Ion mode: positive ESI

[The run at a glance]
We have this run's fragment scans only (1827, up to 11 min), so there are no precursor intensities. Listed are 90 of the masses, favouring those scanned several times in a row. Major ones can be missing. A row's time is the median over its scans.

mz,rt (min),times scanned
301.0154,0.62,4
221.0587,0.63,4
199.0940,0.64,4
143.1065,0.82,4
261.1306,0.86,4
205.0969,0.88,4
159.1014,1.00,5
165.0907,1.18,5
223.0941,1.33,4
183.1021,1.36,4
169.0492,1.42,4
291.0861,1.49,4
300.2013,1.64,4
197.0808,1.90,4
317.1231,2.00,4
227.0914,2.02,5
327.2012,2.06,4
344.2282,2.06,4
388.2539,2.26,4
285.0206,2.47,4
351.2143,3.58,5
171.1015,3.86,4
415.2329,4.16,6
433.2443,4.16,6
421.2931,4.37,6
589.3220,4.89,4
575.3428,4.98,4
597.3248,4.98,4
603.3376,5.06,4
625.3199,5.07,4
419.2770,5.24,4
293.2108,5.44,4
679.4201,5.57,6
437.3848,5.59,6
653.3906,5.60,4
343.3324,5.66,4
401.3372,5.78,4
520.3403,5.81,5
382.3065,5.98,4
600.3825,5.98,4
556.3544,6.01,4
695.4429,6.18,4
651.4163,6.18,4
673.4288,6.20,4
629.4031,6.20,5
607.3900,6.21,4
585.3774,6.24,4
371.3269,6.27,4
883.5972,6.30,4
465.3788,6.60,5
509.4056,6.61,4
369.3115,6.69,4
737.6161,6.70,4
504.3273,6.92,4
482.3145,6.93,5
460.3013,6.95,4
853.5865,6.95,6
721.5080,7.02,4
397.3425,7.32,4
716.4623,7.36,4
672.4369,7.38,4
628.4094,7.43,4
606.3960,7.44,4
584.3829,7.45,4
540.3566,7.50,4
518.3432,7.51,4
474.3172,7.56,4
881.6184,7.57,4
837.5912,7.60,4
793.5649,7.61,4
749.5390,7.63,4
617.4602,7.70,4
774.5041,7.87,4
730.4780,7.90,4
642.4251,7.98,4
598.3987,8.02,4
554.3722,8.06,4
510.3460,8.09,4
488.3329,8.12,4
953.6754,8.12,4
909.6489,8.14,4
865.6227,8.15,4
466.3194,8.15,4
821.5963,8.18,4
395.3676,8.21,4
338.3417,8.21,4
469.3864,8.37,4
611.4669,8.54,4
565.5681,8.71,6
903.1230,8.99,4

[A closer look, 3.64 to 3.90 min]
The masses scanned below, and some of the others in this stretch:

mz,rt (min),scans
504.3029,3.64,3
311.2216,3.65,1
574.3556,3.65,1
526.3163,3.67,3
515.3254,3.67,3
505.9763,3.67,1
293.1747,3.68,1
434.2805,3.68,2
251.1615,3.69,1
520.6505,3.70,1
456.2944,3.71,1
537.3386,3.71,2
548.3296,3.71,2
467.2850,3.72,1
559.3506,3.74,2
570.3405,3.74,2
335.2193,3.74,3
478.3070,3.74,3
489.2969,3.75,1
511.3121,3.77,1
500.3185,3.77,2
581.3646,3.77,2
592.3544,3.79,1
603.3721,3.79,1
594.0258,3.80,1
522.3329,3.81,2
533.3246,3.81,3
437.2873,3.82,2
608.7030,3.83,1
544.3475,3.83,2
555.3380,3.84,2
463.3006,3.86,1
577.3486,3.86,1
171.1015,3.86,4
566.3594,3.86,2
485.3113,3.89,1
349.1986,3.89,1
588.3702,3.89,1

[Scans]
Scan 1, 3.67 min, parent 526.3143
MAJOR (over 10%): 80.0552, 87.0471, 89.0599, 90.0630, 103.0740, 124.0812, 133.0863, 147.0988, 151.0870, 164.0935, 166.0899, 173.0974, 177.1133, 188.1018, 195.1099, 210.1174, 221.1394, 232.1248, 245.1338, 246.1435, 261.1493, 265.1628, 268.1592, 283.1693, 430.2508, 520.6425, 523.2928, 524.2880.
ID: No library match. No confident formula. By mass alone: 151.0870 C8H11N2O+, 89.0599 C4H9O2+. Often a marker: 89.0599 (polyethylene glycol unit); isomers are possible.

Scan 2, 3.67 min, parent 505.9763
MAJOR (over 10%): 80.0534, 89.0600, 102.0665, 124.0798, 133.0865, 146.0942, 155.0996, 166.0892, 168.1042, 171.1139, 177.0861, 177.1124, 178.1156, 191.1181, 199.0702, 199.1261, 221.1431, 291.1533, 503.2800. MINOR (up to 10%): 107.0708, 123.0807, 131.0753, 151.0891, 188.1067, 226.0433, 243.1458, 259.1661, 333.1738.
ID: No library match. No confident formula. By mass alone: 123.0807 C8H11O+, 107.0708 C4H11O3+, 89.0600 C4H9O2+. Often a marker: 89.0600 (polyethylene glycol unit); isomers are possible.

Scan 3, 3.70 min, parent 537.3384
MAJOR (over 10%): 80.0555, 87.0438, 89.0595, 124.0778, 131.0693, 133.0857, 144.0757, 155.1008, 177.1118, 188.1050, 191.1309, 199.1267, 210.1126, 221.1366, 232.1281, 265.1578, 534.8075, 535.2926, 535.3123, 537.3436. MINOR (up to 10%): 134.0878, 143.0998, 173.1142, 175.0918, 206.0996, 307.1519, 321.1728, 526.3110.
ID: Best ion formula, uncertain: C27H54O6PS+. This scan alone may not settle the call.

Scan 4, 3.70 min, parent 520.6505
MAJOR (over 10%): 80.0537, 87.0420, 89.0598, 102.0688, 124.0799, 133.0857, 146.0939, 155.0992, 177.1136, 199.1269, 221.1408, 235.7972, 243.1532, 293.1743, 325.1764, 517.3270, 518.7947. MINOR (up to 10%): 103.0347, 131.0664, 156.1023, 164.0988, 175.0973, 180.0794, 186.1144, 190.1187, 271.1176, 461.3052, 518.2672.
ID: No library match. No confident formula. By mass alone: 89.0598 C4H9O2+. Often a marker: 89.0598 (polyethylene glycol unit); isomers are possible.

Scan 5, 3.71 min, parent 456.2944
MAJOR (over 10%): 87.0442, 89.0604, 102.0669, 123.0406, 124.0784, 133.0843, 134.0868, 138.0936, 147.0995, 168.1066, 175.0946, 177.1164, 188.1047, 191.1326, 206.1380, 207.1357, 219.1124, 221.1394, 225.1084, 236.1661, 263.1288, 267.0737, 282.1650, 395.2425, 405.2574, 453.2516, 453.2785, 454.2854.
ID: Best ion formula, uncertain: C24H42NO7+. This scan alone may not settle the call. Some main peaks are unassigned, so the spectrum may be mixed.

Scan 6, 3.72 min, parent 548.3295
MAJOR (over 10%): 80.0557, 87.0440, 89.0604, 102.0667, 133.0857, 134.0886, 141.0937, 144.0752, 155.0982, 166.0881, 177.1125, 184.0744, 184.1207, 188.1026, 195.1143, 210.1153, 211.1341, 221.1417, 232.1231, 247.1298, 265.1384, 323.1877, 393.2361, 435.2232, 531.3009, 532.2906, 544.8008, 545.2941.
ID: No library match. No confident formula. Losses from the precursor: NH3 to 531.3009. By mass alone: 87.0440 C4H7O2+.

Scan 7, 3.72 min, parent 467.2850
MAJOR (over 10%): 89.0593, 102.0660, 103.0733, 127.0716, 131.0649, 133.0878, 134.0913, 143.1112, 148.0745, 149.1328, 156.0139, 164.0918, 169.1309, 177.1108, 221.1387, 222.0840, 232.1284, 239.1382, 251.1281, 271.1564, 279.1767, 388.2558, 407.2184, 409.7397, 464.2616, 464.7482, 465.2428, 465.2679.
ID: Best ion formula, uncertain: C22H43O10+. This scan alone may not settle the call.

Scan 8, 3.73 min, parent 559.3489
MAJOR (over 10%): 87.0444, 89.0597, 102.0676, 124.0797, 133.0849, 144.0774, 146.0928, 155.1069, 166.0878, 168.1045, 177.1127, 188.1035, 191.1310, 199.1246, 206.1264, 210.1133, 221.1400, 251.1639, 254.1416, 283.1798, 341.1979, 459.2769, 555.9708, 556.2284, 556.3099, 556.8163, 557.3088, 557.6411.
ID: Best ion formula, uncertain: C29H51O10+. This scan alone may not settle the call.
Peak formulas, by exact mass:
- 87.0444 C4H7O2+
- 89.0597 C4H9O2+
- 155.1069 C9H15O2+
- 251.1639 C15H23O3+

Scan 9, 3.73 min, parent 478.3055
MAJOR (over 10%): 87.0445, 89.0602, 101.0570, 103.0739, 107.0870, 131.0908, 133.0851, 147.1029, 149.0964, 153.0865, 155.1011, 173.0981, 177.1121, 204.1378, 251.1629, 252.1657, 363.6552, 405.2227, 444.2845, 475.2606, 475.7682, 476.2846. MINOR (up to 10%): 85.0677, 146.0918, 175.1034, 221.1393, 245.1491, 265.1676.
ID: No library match. No confident formula. By mass alone: 149.0964 C10H13O+, 146.0918 C5H12N3O2+, 89.0602 C4H9O2+, 87.0445 C4H7O2+. Often a marker: 89.0602 (polyethylene glycol unit); isomers are possible.

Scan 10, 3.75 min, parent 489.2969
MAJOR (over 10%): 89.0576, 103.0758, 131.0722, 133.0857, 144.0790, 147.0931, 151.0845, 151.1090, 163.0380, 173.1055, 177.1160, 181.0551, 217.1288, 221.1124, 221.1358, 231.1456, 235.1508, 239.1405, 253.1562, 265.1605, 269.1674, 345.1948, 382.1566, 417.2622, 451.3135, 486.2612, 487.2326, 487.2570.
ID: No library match. No confident formula. By mass alone: 103.0758 C5H11O2+.

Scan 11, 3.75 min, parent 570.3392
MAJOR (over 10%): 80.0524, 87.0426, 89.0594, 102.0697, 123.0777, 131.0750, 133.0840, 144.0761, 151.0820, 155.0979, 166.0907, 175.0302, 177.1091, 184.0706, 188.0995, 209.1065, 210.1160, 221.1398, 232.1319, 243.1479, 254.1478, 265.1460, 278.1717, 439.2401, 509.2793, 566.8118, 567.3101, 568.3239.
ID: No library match. No confident formula. By mass alone: 144.0761 C5H10N3O2+, 89.0594 C4H9O2+. Often a marker: 89.0594 (polyethylene glycol unit); isomers are possible.

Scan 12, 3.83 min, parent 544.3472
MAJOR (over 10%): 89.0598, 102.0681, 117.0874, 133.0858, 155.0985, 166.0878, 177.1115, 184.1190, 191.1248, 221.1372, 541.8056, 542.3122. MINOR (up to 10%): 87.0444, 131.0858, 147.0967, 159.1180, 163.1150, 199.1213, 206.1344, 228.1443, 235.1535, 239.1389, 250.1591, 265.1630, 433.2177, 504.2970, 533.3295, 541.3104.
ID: Best ion formula, uncertain: C28H50NO9+.
Peak formulas, by exact mass:
- 87.0444 C4H7O2+
- 89.0598 C4H9O2+
- 131.0858 C10H11+
- 221.1372 C10H21O5+
- 235.1535 C11H23O5+
- 250.1591 C18H20N+
- 265.1630 C12H25O6+

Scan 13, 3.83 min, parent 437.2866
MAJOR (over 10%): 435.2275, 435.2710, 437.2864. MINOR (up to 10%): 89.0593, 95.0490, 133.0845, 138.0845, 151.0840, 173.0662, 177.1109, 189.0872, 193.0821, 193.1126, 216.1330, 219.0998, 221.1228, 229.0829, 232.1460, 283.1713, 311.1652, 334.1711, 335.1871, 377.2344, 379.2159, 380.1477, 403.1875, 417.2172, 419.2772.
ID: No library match. No confident formula. By mass alone: 95.0490 C6H7O+, 89.0593 C4H9O2+. Often a marker: 89.0593 (polyethylene glycol unit); isomers are possible.

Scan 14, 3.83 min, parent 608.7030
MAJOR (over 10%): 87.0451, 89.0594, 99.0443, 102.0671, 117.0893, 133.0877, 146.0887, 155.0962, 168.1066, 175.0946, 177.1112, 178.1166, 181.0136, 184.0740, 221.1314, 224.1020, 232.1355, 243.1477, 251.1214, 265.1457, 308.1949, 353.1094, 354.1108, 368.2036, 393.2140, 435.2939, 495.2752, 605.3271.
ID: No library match. No confident formula. By mass alone: 99.0443 C5H7O2+, 89.0594 C4H9O2+. Often a marker: 89.0594 (polyethylene glycol unit); isomers are possible.

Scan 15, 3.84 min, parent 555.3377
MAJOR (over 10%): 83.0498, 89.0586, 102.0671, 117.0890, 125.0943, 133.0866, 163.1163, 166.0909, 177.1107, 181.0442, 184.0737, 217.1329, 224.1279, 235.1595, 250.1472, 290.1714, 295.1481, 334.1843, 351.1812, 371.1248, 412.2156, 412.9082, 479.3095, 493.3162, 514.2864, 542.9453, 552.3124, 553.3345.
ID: Best ion formula, uncertain: C26H51O12+. This scan alone may not settle the call. Some main peaks are unassigned, so the spectrum may be mixed.

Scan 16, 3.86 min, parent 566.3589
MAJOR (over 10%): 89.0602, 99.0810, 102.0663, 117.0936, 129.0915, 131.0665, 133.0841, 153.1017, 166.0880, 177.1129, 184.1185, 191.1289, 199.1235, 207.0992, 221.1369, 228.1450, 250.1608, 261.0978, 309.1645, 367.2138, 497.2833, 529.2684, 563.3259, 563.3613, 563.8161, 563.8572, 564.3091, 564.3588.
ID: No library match. No confident formula. By mass alone: 129.0915 C7H13O2+, 99.0810 C6H11O+, 89.0602 C4H9O2+. Often a marker: 89.0602 (polyethylene glycol unit); isomers are possible.

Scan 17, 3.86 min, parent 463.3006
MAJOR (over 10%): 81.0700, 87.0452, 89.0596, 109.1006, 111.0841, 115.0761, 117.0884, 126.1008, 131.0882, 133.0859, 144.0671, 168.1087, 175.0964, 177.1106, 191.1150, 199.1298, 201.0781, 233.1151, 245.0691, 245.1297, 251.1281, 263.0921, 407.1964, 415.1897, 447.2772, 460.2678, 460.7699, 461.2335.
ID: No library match. No confident formula. By mass alone: 109.1006 C8H13+, 89.0596 C4H9O2+, 81.0700 C6H9+. Often a marker: 89.0596 (polyethylene glycol unit); isomers are possible.

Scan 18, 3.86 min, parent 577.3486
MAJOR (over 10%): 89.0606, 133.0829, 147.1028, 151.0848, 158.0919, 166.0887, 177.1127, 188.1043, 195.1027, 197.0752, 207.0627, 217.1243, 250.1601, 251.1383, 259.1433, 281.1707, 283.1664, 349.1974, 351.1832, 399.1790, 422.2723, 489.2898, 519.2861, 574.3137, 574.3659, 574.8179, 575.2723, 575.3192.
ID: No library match. No confident formula. By mass alone: 158.0919 C6H12N3O2+.

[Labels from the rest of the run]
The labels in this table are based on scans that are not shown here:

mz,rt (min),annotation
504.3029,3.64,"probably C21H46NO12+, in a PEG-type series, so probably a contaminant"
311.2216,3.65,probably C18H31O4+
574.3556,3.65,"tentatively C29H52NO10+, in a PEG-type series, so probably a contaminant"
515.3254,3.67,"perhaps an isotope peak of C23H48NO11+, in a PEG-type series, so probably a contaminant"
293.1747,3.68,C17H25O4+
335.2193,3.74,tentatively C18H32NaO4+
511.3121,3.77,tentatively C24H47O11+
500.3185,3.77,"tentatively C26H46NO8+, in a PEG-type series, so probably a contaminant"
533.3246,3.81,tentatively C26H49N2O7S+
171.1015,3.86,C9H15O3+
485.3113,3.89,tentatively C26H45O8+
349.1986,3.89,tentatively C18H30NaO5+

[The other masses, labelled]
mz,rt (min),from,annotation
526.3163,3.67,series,"probably an ethoxylated polymer, one of a series with steps of C2H4O"
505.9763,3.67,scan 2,unassigned
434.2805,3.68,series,"probably an ethoxylated polymer, one of a series with steps of C2H4O"
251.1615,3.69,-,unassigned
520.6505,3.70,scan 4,unassigned
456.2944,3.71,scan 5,"tentatively C24H42NO7+ (the spectrum may be mixed), in a PEG-type series, so probably a contaminant"
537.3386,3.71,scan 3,"tentatively C27H54O6PS+, in a PEG-type series, so probably a contaminant"
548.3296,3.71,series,"probably an ethoxylated polymer, one of a series with steps of C2H4O"
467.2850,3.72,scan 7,tentatively C22H43O10+
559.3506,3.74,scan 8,"tentatively C29H51O10+, in a PEG-type series, so probably a contaminant"
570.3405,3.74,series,"probably an ethoxylated polymer, one of a series with steps of C2H4O"
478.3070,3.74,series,"probably an ethoxylated polymer, one of a series with steps of C2H4O"
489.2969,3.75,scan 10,unassigned
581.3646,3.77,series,"probably an ethoxylated polymer, one of a series with steps of C2H4O"
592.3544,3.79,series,"probably an ethoxylated polymer, one of a series with steps of C2H4O"
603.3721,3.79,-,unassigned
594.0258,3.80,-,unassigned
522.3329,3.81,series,"probably an ethoxylated polymer, one of a series with steps of C2H4O"
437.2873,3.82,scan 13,unassigned
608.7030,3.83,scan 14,unassigned
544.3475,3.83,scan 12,"tentatively C28H50NO9+, in a PEG-type series, so probably a contaminant"
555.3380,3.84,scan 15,tentatively C26H51O12+ (the spectrum may be mixed)
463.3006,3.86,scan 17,unassigned
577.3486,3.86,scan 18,unassigned
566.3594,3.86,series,"probably an ethoxylated polymer, one of a series with steps of C2H4O"
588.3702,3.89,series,"probably an ethoxylated polymer, one of a series with steps of C2H4O"